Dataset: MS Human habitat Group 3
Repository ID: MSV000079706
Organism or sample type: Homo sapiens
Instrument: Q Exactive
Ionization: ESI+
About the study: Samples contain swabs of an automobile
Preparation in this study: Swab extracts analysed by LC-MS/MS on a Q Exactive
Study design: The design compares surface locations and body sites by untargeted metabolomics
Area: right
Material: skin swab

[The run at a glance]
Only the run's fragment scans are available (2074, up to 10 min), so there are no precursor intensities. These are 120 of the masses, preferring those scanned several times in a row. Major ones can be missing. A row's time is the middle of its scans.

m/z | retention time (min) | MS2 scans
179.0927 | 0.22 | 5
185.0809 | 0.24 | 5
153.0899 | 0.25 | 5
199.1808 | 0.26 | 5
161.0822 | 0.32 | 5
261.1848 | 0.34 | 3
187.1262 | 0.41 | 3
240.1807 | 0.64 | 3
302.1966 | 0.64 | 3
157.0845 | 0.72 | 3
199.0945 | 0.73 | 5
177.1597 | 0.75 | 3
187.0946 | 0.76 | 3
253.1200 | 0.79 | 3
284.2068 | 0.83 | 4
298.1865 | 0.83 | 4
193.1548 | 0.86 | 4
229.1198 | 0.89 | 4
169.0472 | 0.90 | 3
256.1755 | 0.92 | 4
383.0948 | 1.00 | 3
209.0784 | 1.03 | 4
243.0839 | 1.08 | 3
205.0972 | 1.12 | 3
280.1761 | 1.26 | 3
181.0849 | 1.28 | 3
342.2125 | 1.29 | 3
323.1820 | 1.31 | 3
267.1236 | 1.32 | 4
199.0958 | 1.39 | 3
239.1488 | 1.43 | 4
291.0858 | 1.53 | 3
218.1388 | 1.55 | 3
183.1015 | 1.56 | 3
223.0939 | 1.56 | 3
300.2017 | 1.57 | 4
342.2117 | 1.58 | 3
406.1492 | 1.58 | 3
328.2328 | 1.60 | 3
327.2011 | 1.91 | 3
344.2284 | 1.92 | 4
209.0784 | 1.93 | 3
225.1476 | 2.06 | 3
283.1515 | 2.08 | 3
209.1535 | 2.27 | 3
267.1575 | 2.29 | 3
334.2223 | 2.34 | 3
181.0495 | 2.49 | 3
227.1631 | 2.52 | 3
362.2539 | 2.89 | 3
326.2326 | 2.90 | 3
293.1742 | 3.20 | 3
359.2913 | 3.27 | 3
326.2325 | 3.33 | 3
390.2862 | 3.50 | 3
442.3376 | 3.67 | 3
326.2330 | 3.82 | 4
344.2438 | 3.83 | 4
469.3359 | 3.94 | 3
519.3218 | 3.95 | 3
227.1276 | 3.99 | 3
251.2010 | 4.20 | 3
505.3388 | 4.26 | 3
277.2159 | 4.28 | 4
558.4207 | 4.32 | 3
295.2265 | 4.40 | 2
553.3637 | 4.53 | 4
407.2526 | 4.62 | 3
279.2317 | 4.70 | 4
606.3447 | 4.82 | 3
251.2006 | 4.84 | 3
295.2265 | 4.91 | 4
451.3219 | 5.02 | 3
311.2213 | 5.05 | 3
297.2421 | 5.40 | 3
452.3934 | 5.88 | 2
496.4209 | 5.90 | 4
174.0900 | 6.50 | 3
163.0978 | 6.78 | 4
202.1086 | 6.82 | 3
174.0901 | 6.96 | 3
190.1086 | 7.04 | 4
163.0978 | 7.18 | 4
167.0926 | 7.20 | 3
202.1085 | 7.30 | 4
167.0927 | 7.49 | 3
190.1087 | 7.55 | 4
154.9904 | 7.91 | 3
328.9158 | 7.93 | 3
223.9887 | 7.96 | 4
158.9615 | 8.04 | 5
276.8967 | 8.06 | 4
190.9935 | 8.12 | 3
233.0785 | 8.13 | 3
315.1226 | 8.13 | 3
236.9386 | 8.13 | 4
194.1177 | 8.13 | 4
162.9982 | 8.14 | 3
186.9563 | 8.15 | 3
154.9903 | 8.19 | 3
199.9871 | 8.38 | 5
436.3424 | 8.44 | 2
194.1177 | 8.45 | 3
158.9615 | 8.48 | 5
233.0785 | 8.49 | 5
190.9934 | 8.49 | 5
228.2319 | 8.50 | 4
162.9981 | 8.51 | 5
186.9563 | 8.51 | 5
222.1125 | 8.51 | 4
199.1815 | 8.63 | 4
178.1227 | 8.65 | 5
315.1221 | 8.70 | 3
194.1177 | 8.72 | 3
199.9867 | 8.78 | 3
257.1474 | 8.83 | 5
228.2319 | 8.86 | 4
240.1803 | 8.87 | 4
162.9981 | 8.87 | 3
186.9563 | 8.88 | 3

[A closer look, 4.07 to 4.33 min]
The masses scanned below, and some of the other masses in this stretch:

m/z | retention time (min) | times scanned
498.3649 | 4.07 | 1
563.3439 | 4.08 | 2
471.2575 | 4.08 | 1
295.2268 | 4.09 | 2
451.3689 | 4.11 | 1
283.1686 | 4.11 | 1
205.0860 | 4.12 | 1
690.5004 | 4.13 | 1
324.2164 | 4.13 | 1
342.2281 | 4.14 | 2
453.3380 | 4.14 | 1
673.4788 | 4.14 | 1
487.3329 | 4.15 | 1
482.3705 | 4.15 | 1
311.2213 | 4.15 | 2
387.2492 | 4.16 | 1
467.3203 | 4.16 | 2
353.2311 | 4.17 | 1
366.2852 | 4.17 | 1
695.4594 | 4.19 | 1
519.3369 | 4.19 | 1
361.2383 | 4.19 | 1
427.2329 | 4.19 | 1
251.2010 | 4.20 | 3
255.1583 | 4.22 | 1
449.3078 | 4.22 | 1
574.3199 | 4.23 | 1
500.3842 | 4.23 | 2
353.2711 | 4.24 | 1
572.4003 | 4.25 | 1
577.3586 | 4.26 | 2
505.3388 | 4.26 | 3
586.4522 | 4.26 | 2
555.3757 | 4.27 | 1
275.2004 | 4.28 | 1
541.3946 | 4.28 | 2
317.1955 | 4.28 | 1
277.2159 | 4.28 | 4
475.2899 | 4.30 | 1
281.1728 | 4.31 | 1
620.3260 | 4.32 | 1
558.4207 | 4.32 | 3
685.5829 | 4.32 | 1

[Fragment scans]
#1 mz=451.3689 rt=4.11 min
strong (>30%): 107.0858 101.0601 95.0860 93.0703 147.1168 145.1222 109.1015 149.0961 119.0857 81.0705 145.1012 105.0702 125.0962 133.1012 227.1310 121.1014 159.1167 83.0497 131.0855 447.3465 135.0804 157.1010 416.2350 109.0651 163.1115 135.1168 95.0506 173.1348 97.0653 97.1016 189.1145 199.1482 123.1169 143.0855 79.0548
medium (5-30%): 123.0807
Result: Fragments with one fitting formula: 159.1167 C12H15+, 157.1010 C12H13+, 147.1168 C11H15+, 145.1012 C11H13+, 143.0855 C11H11+, 135.1168 C10H15+, 131.0855 C10H11+, 123.1169 C9H15+, 123.0807 C8H11O+, 121.1014 C9H13+, 119.0857 C9H11+, 109.1015 C8H13+, 109.0651 C7H9O+, 107.0858 C8H11+, 105.0702 C8H9+, 101.0601 C5H9O2+, 97.1016 C7H13+, 97.0653 C6H9O+, 95.0860 C7H11+, 93.0703 C7H9+, 83.0497 C5H7O+, 81.0705 C6H9+, 79.0548 C6H7+.

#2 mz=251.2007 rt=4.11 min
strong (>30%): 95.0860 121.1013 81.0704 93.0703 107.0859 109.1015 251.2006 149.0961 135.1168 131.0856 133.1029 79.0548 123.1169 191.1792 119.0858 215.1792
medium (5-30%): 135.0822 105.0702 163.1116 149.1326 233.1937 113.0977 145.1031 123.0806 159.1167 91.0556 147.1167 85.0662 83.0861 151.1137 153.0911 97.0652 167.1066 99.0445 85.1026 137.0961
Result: Composition C16H27O2+; not identified further. Confidence 1.00.
Peaks:
- 251.2006: C16H27O2+ (precursor)
- 215.1792: C16H23+ (loss of 2 H2O)
- 191.1792: C14H23+ (loss of C2H4O2)
- 167.1066: C10H15O2+ (loss of C6H12)
- 163.1116: C11H15O+ (loss of C5H12O)
- 153.0911: C9H13O2+ (loss of C7H14)
- 149.1326: C11H17+ (loss of C5H10O2)
- 149.0961: C10H13O+ (loss of C6H14O)
- 147.1167: C11H15+ (loss of C5H12O2)
- 137.0961: C9H13O+ (loss of C7H14O)
- 135.1168: C10H15+ (loss of C6H12O2)
- 131.0856: C10H11+
- 123.1169: C9H15+ (loss of C7H12O2)
- 123.0806: C8H11O+ (loss of C8H16O)
- 121.1013: C9H13+ (loss of C7H14O2)
- 119.0858: C9H11+ (loss of C7H16O2)
- 109.1015: C8H13+ (loss of C8H14O2)
- 107.0859: C8H11+ (loss of C8H16O2)
- 105.0702: C8H9+ (loss of C8H18O2)
- 99.0445: C5H7O2+ (loss of C11H20)
- 97.0652: C6H9O+ (loss of C10H18O)
- 95.0860: C7H11+ (loss of C9H16O2)
- 93.0703: C7H9+ (loss of C9H18O2)
- 83.0861: C6H11+ (loss of C10H16O2)
- 81.0704: C6H9+ (loss of C10H18O2)
- 79.0548: C6H7+ (loss of C10H20O2)

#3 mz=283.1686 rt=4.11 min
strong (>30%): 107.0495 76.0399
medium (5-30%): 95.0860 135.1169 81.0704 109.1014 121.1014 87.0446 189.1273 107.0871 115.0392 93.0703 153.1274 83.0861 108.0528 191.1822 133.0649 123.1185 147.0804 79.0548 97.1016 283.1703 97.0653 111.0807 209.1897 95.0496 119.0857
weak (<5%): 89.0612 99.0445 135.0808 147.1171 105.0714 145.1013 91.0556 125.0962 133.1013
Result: Tentative composition C19H23O2+. Confidence 0.82.
Peaks:
- 283.1703: C19H23O2+ (precursor)
- 189.1273: C13H17O+ (loss of C6H6O)
- 153.1274: C10H17O+ (loss of C9H6O)
- 147.1171: C11H15+ (loss of C8H8O2)
- 147.0804: C10H11O+ (loss of C9H12O)
- 145.1013: C11H13+ (loss of C8H10O2)
- 135.1169: C10H15+ (loss of C9H8O2)
- 135.0808: C9H11O+ (loss of C10H12O)
- 133.0649: C9H9O+ (loss of C10H14O)
- 121.1014: C9H13+ (loss of C10H10O2)
- 119.0857: C9H11+ (loss of C10H12O2)
- 111.0807: C7H11O+ (loss of C12H12O)
- 109.1014: C8H13+ (loss of C11H10O2)
- 107.0495: C7H7O+ (loss of C12H16O)
- 99.0445: C5H7O2+ (loss of C14H16)
- 97.1016: C7H13+ (loss of C12H10O2)
- 97.0653: C6H9O+ (loss of C13H14O)
- 95.0860: C7H11+ (loss of C12H12O2)
- 95.0496: C6H7O+ (loss of C13H16O)
- 93.0703: C7H9+ (loss of C12H14O2)
- 87.0446: C4H7O2+ (loss of C15H16)
- 83.0861: C6H11+
- 81.0704: C6H9+
- 79.0548: C6H7+

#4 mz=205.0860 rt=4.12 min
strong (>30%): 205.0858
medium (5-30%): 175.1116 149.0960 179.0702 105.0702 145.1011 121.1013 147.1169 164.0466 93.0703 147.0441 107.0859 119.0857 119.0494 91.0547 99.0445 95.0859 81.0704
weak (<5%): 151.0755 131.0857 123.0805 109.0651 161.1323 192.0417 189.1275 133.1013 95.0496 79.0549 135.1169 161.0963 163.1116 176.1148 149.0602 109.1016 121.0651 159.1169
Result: Composition C12H13O3+; not identified further. Confidence 1.00.
Peaks:
- 205.0858: C12H13O3+ (precursor)
- 179.0702: C10H11O3+ (loss of C2H2)
- 164.0466: C9H8O3+•
- 161.0963: C11H13O+ (loss of CO2)
- 151.0755: C9H11O2+ (loss of C3H2O)
- 149.0960: C10H13O+ (loss of C2O2)
- 149.0602: C9H9O2+ (loss of C3H4O)
- 147.0441: C9H7O2+ (loss of C3H6O)
- 131.0857: C10H11+ (loss of C2H2O3)
- 123.0805: C8H11O+ (loss of C4H2O2)
- 121.1013: C9H13+ (loss of C3O3)
- 121.0651: C8H9O+ (loss of C4H4O2)
- 119.0857: C9H11+ (loss of C3H2O3)
- 119.0494: C8H7O+ (loss of C4H6O2)
- 109.0651: C7H9O+ (loss of C5H4O2)
- 107.0859: C8H11+ (loss of C4H2O3)
- 105.0702: C8H9+ (loss of C4H4O3)
- 99.0445: C5H7O2+ (loss of C7H6O)
- 95.0496: C6H7O+ (loss of C6H6O2)
- 93.0703: C7H9+ (loss of C5H4O3)
- 91.0547: C7H7+ (loss of C5H6O3)
- 81.0704: C6H9+ (loss of C6H4O3)
- 79.0549: C6H7+ (loss of C6H6O3)

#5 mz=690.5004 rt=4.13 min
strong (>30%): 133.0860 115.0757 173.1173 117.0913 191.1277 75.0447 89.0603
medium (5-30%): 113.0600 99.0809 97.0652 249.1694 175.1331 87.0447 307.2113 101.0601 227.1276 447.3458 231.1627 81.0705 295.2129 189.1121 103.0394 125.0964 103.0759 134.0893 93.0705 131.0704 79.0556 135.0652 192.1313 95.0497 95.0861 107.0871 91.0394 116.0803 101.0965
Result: Likely formula C33H68O13 ([M+NH4]+, ion C33H72NO13+). Confidence 0.83.
Peaks:
- 307.2113: C15H31O6+
- 295.2129: C14H31O6+
- 249.1694: C12H25O5+
- 227.1276: C12H19O4+
- 191.1277: C9H19O4+
- 189.1121: C9H17O4+
- 175.1331: C9H19O3+
- 173.1173: C9H17O3+
- 135.0652: C5H11O4+
- 131.0704: C6H11O3+
- 125.0964: C8H13O+
- 117.0913: C6H13O2+
- 115.0757: C6H11O2+
- 113.0600: C6H9O2+
- 103.0759: C5H11O2+
- 103.0394: C4H7O3+
- 101.0965: C6H13O+
- 101.0601: C5H9O2+
- 99.0809: C6H11O+
- 97.0652: C6H9O+
- 95.0861: C7H11+
- 95.0497: C6H7O+
- 93.0705: C7H9+
- 91.0394: C3H7O3+
- 89.0603: C4H9O2+
- 87.0447: C4H7O2+
- 81.0705: C6H9+
- 75.0447: C3H7O2+

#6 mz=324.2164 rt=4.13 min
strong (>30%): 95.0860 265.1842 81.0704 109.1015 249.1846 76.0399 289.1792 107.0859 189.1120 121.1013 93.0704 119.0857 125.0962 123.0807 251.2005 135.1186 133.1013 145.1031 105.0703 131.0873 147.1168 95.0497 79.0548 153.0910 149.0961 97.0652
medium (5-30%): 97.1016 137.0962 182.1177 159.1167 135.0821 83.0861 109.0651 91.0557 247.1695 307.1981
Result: Composition C18H30NO4+; not identified further. Confidence 0.92.
Peaks:
- 289.1792: C18H25O3+ (loss of H2O + NH3)
- 251.2005: C16H27O2+ (loss of C2H3NO2)
- 249.1846: C16H25O2+ (loss of C2H5NO2)
- 247.1695: C16H23O2+ (loss of C2H7NO2)
- 189.1120: C9H17O4+ (loss of C9H13N)
- 182.1177: C10H16NO2+ (loss of C8H14O2)
- 159.1167: C12H15+ (loss of C6H15NO4)
- 153.0910: C9H13O2+ (loss of C9H17NO2)
- 149.0961: C10H13O+ (loss of C8H17NO3)
- 147.1168: C11H15+ (loss of C7H15NO4)
- 137.0962: C9H13O+ (loss of C9H17NO3)
- 125.0962: C8H13O+ (loss of C10H17NO3)
- 123.0807: C8H11O+
- 121.1013: C9H13+
- 119.0857: C9H11+
- 109.1015: C8H13+
- 109.0651: C7H9O+
- 107.0859: C8H11+
- 105.0703: C8H9+
- 97.1016: C7H13+
- 97.0652: C6H9O+
- 95.0860: C7H11+
- 95.0497: C6H7O+
- 93.0704: C7H9+
- 83.0861: C6H11+
- 81.0704: C6H9+
- 79.0548: C6H7+
- 76.0399: C2H6NO2+

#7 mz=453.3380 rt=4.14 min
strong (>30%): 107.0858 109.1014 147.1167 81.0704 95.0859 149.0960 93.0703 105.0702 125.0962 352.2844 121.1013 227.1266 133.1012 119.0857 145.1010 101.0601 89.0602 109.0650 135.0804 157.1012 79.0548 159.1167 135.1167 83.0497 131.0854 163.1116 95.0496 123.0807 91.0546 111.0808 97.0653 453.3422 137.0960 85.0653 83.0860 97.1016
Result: Composition C30H45O3+; not identified further. Confidence 0.99. Class: Prenol lipids.
Peaks:
- 453.3422: C30H45O3+ (precursor)
- 163.1116: C11H15O+
- 159.1167: C12H15+
- 157.1012: C12H13+
- 149.0960: C10H13O+
- 147.1167: C11H15+
- 145.1010: C11H13+
- 137.0960: C9H13O+
- 135.1167: C10H15+
- 135.0804: C9H11O+
- 131.0854: C10H11+
- 125.0962: C8H13O+
- 123.0807: C8H11O+
- 121.1013: C9H13+
- 119.0857: C9H11+
- 111.0808: C7H11O+
- 109.1014: C8H13+
- 109.0650: C7H9O+
- 107.0858: C8H11+
- 105.0702: C8H9+
- 101.0601: C5H9O2+
- 97.1016: C7H13+
- 97.0653: C6H9O+
- 95.0859: C7H11+
- 95.0496: C6H7O+
- 93.0703: C7H9+
- 91.0546: C7H7+
- 85.0653: C5H9O+
- 83.0860: C6H11+
- 83.0497: C5H7O+
- 81.0704: C6H9+
- 79.0548: C6H7+

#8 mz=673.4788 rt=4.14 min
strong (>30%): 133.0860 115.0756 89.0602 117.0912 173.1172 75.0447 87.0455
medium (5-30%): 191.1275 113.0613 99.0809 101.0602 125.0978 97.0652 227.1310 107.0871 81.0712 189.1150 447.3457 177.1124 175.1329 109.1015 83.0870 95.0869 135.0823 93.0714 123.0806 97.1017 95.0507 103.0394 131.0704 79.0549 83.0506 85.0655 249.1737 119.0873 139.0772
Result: Fragments with one fitting formula: 123.0806 C8H11O+, 117.0912 C6H13O2+, 115.0756 C6H11O2+, 109.1015 C8H13+, 103.0394 C4H7O3+, 101.0602 C5H9O2+, 99.0809 C6H11O+, 97.1017 C7H13+, 97.0652 C6H9O+, 89.0602 C4H9O2+, 85.0655 C5H9O+, 79.0549 C6H7+, 75.0447 C3H7O2+. Possible markers: 89.0602 (polyethylene glycol unit).

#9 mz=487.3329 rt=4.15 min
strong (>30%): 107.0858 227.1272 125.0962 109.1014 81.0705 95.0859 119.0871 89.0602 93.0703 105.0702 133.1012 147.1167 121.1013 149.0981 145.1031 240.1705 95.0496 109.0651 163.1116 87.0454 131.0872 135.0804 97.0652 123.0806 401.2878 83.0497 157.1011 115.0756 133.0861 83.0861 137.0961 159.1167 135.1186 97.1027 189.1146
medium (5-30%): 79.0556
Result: Fragments with one fitting formula: 159.1167 C12H15+, 157.1011 C12H13+, 147.1167 C11H15+, 121.1013 C9H13+, 115.0756 C6H11O2+, 109.1014 C8H13+, 109.0651 C7H9O+, 107.0858 C8H11+, 105.0702 C8H9+, 97.0652 C6H9O+, 95.0859 C7H11+, 95.0496 C6H7O+, 93.0703 C7H9+, 89.0602 C4H9O2+, 83.0861 C6H11+, 83.0497 C5H7O+, 81.0705 C6H9+. Possible markers: 89.0602 (polyethylene glycol unit).

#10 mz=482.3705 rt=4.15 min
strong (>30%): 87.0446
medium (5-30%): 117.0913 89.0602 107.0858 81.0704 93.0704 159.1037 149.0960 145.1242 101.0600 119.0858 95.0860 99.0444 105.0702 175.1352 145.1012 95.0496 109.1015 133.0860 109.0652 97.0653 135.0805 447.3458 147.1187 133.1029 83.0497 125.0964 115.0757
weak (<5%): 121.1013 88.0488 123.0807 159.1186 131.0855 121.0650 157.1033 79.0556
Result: Fragments with one fitting formula: 145.1012 C11H13+, 125.0964 C8H13O+, 119.0858 C9H11+, 117.0913 C6H13O2+, 115.0757 C6H11O2+, 109.1015 C8H13+, 109.0652 C7H9O+, 107.0858 C8H11+, 105.0702 C8H9+, 101.0600 C5H9O2+, 99.0444 C5H7O2+, 97.0653 C6H9O+, 95.0860 C7H11+, 95.0496 C6H7O+, 93.0704 C7H9+, 89.0602 C4H9O2+, 87.0446 C4H7O2+, 83.0497 C5H7O+, 81.0704 C6H9+. Tentative formulas, best first: C24H52NO8+, score 0.24.

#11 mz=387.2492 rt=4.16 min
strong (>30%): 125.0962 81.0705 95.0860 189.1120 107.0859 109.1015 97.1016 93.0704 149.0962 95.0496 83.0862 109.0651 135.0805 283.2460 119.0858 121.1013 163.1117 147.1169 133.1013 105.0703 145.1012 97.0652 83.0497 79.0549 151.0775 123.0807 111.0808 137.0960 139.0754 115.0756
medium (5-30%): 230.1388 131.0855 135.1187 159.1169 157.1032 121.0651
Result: Tentative formulas, best first: C19H35N2O6+, score 0.65. If right, neutral C19H34N2O6, [M+H]+. Assuming C19H35N2O6+: assigned product ions: 230.1388 C11H20NO4+, 189.1120 C9H17O4+, 163.1117 C11H15O+, 159.1169 C12H15+, 149.0962 C10H13O+, 147.1169 C11H15+, 145.1012 C11H13+, 139.0754 C8H11O2+, 137.0960 C9H13O+, 135.0805 C9H11O+, 131.0855 C10H11+, 125.0962 C8H13O+, 123.0807 C8H11O+, 121.1013 C9H13+, 121.0651 C8H9O+, 119.0858 C9H11+, 115.0756 C6H11O2+, 111.0808 C7H11O+, 109.1015 C8H13+, 109.0651 C7H9O+, 107.0859 C8H11+, 105.0703 C8H9+, 97.1016 C7H13+, 97.0652 C6H9O+, 95.0860 C7H11+, 95.0496 C6H7O+, 93.0704 C7H9+, 83.0862 C6H11+, 83.0497 C5H7O+, 81.0705 C6H9+, 79.0549 C6H7+.

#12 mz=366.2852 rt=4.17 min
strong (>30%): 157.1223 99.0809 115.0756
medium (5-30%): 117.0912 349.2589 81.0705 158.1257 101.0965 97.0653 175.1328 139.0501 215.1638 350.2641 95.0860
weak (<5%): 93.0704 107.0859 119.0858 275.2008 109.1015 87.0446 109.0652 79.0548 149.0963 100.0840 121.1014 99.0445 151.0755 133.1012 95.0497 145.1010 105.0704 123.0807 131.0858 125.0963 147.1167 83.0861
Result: Likely formula C18H36O6 ([M+NH4]+, ion C18H40NO6+). Confidence 0.92.
Peaks:
- 349.2589: C18H37O6+ (loss of NH3)
- 175.1328: C9H19O3+ (loss of C9H21NO3)
- 157.1223: C9H17O2+
- 117.0912: C6H13O2+
- 115.0756: C6H11O2+
- 107.0859: C8H11+
- 101.0965: C6H13O+
- 99.0809: C6H11O+
- 97.0653: C6H9O+
- 95.0860: C7H11+
- 93.0704: C7H9+
- 81.0705: C6H9+
Structure candidates for C18H36O6 [M+NH4]+, most likely first:
- CC1COC(C)COC(C)COC(C)COC(C)COC(C)CO1: 0.07
- 1,5,9,13,17,21-hexaoxacyclotetracosane, C1COCCCOCCCOCCCOCCCOCCCOC1: 0.04
- C=CCOCC(C)OCC(C)OCC(C)OCC(C)OCC(C)O: 0.04
- none of these: 0.85

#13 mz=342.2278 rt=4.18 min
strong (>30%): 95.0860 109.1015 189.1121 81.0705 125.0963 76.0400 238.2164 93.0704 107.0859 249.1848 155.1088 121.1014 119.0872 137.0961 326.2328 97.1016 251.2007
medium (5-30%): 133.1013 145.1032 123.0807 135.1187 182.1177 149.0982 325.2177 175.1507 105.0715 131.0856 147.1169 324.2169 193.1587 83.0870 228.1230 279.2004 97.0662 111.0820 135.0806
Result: Tentative composition C18H32NO5+. Confidence 0.74.
Peaks:
- 324.2169: C18H30NO4+ (loss of H2O)
- 251.2007: C16H27O2+ (loss of C2H5NO3)
- 249.1848: C16H25O2+ (loss of C2H7NO3)
- 238.2164: C15H28NO+ (loss of C3H4O4)
- 228.1230: C11H18NO4+ (loss of C7H14O)
- 193.1587: C13H21O+ (loss of C5H11NO4)
- 189.1121: C9H17O4+ (loss of C9H15NO)
- 182.1177: C10H16NO2+ (loss of C8H16O3)
- 147.1169: C11H15+ (loss of C7H17NO5)
- 137.0961: C9H13O+
- 135.0806: C9H11O+
- 131.0856: C10H11+
- 125.0963: C8H13O+
- 123.0807: C8H11O+
- 121.1014: C9H13+
- 109.1015: C8H13+
- 107.0859: C8H11+
- 97.1016: C7H13+
- 95.0860: C7H11+
- 93.0704: C7H9+
- 81.0705: C6H9+
- 76.0400: C2H6NO2+

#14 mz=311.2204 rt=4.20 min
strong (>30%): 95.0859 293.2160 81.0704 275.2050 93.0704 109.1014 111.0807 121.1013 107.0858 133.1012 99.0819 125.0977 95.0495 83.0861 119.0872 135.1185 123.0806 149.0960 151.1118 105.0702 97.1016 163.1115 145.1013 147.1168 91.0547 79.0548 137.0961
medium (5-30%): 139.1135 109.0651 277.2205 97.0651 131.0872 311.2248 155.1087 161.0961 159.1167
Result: Composition C18H31O4+; not identified further. Confidence 1.00.
Peaks:
- 311.2248: C18H31O4+ (precursor)
- 163.1115: C11H15O+ (loss of C7H16O3)
- 161.0961: C11H13O+
- 159.1167: C12H15+
- 151.1118: C10H15O+ (loss of C8H16O3)
- 149.0960: C10H13O+ (loss of C8H18O3)
- 147.1168: C11H15+ (loss of C7H16O4)
- 145.1013: C11H13+
- 137.0961: C9H13O+ (loss of C9H18O3)
- 123.0806: C8H11O+ (loss of C10H20O3)
- 121.1013: C9H13+ (loss of C9H18O4)
- 111.0807: C7H11O+
- 109.1014: C8H13+
- 109.0651: C7H9O+
- 107.0858: C8H11+
- 105.0702: C8H9+
- 97.1016: C7H13+
- 97.0651: C6H9O+
- 95.0859: C7H11+
- 95.0495: C6H7O+
- 93.0704: C7H9+
- 91.0547: C7H7+
- 83.0861: C6H11+
- 81.0704: C6H9+
- 79.0548: C6H7+

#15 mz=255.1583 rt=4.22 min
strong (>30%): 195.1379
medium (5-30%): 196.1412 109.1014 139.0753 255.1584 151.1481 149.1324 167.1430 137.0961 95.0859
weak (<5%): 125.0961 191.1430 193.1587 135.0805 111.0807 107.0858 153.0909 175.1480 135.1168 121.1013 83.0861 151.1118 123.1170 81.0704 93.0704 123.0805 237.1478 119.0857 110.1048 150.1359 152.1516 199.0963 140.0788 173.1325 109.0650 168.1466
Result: Likely formula C14H22O4 ([M+H]+, ion C14H23O4+). Confidence 0.90.
Peaks:
- 255.1584: C14H23O4+ (precursor)
- 195.1379: C12H19O2+ (loss of C2H4O2)
- 191.1430: C13H19O+ (loss of CH2O2 + H2O)
- 167.1430: C11H19O+ (loss of C3H4O3)
- 151.1481: C11H19+ (loss of C3H4O4)
- 149.1324: C11H17+ (loss of C3H6O4)
- 139.0753: C8H11O2+ (loss of C6H12O2)
- 137.0961: C9H13O+ (loss of C5H10O3)
- 125.0961: C8H13O+ (loss of C6H10O3)
- 109.1014: C8H13+ (loss of C6H10O4)
- 95.0859: C7H11+ (loss of C7H12O4)

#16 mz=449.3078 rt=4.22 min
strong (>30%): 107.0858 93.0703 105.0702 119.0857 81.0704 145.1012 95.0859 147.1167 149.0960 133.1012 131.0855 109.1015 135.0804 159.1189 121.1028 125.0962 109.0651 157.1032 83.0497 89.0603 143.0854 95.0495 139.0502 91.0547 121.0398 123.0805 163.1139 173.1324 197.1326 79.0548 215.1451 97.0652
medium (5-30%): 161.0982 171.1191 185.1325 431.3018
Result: Fragments with one fitting formula: 173.1324 C13H17+, 147.1167 C11H15+, 145.1012 C11H13+, 143.0854 C11H11+, 139.0502 C6H7N2O2+, 131.0855 C10H11+, 119.0857 C9H11+, 109.1015 C8H13+, 109.0651 C7H9O+, 107.0858 C8H11+, 105.0702 C8H9+, 97.0652 C6H9O+, 95.0859 C7H11+, 95.0495 C6H7O+, 93.0703 C7H9+, 91.0547 C7H7+, 89.0603 C4H9O2+, 83.0497 C5H7O+, 81.0704 C6H9+, 79.0548 C6H7+. Possible markers: 91.0547 (benzyl or tropylium), 89.0603 (polyethylene glycol unit).

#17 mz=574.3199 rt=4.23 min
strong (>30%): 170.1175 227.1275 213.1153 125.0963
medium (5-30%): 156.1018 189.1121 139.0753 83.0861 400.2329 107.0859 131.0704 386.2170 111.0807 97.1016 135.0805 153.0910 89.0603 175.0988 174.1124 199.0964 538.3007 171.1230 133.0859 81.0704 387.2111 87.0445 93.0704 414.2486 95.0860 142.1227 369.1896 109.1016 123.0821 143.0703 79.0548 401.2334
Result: Likely formula C28H47NO11 ([M+H]+, ion C28H48NO11+). Confidence 0.90. Class: Glycerolipids.
Peaks:
- 538.3007: C28H44NO9+ (loss of 2 H2O)
- 414.2486: C21H36NO7+ (loss of C7H12O4)
- 400.2329: C20H34NO7+ (loss of C8H14O4)
- 386.2170: C19H32NO7+ (loss of C9H16O4)
- 227.1275: C12H19O4+
- 213.1153: C14H15NO+•
- 199.0964: C10H15O4+
- 189.1121: C9H17O4+
- 175.0988: C11H13NO+•
- 174.1124: C8H16NO3+
- 170.1175: C9H16NO2+
- 156.1018: C8H14NO2+
- 153.0910: C9H13O2+
- 143.0703: C7H11O3+
- 142.1227: C8H16NO+
- 139.0753: C8H11O2+
- 135.0805: C9H11O+
- 131.0704: C6H11O3+
- 125.0963: C8H13O+
- 111.0807: C7H11O+
- 109.1016: C8H13+
- 107.0859: C8H11+
- 97.1016: C7H13+
- 95.0860: C7H11+
- 93.0704: C7H9+
- 89.0603: C4H9O2+
- 87.0445: C4H7O2+
- 83.0861: C6H11+
- 81.0704: C6H9+
- 79.0548: C6H7+

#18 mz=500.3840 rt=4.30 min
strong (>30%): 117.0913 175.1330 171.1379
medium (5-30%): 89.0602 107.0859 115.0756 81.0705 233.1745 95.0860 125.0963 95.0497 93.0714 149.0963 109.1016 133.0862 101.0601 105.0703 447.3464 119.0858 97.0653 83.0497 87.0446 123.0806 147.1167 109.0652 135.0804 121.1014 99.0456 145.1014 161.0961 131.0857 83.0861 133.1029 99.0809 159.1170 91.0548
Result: Fragments with one fitting formula: 159.1170 C12H15+, 147.1167 C11H15+, 145.1014 C11H13+, 131.0857 C10H11+, 121.1014 C9H13+, 119.0858 C9H11+, 117.0913 C6H13O2+, 115.0756 C6H11O2+, 109.1016 C8H13+, 109.0652 C7H9O+, 107.0859 C8H11+, 105.0703 C8H9+, 101.0601 C5H9O2+, 99.0809 C6H11O+, 97.0653 C6H9O+, 95.0860 C7H11+, 95.0497 C6H7O+, 91.0548 C7H7+, 89.0602 C4H9O2+, 87.0446 C4H7O2+, 83.0861 C6H11+, 83.0497 C5H7O+, 81.0705 C6H9+. Possible markers: 89.0602 (polyethylene glycol unit).

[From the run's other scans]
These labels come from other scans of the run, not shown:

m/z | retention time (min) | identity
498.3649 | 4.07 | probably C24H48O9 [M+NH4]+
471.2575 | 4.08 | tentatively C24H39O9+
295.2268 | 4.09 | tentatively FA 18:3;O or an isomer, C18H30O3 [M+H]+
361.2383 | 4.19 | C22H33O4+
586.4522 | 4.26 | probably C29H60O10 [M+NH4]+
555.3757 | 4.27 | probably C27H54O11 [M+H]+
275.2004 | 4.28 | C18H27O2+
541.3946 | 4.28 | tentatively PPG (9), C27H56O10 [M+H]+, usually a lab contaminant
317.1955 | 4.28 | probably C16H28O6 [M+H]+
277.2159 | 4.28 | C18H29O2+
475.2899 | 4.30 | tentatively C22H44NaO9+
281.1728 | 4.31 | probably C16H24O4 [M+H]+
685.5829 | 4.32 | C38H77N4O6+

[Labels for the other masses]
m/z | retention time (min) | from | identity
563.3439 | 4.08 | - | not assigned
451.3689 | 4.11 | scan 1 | not assigned
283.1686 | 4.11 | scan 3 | tentatively C19H23O2+
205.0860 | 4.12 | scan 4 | C12H13O3+
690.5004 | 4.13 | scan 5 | probably C33H68O13 [M+NH4]+
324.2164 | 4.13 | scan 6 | C18H30NO4+
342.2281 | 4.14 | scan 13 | tentatively C18H32NO5+
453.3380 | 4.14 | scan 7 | C30H45O3+
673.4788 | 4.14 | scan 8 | not assigned
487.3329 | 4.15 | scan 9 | not assigned
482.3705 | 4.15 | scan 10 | not assigned
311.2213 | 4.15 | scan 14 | C18H31O4+
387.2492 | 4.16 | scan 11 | not assigned
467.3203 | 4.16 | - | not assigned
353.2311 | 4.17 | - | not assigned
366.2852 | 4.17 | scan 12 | probably C18H36O6 [M+NH4]+
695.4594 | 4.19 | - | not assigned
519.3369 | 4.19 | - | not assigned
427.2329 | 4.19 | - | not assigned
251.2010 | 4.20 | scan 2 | C16H27O2+
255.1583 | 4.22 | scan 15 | probably C14H22O4 [M+H]+
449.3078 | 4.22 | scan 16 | not assigned
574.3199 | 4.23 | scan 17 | probably C28H47NO11 [M+H]+
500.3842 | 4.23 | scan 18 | not assigned
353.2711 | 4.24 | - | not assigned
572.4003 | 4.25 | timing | probably [M+NH4]+ of the molecule that gives 555.3757 (C27H54O11)
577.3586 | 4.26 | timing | probably [M+Na]+ of the molecule that gives 555.3757 (C27H54O11)
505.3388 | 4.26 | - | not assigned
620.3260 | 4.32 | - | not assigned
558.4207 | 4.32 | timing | probably [M+NH4]+ of the molecule that gives 541.3946 (tentatively PPG (9)), usually a lab contaminant

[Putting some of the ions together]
- At 4.27 min, 3 masses probably come from one molecule, C27H54O11: 555.3757 [M+H]+, 577.3586 [M+Na]+ and 572.4003 [M+NH4]+.
- At 4.28 min, 2 masses probably come from one molecule, tentatively PPG (9) (C27H56O10), usually a lab contaminant: 541.3946 [M+H]+ and 558.4207 [M+NH4]+.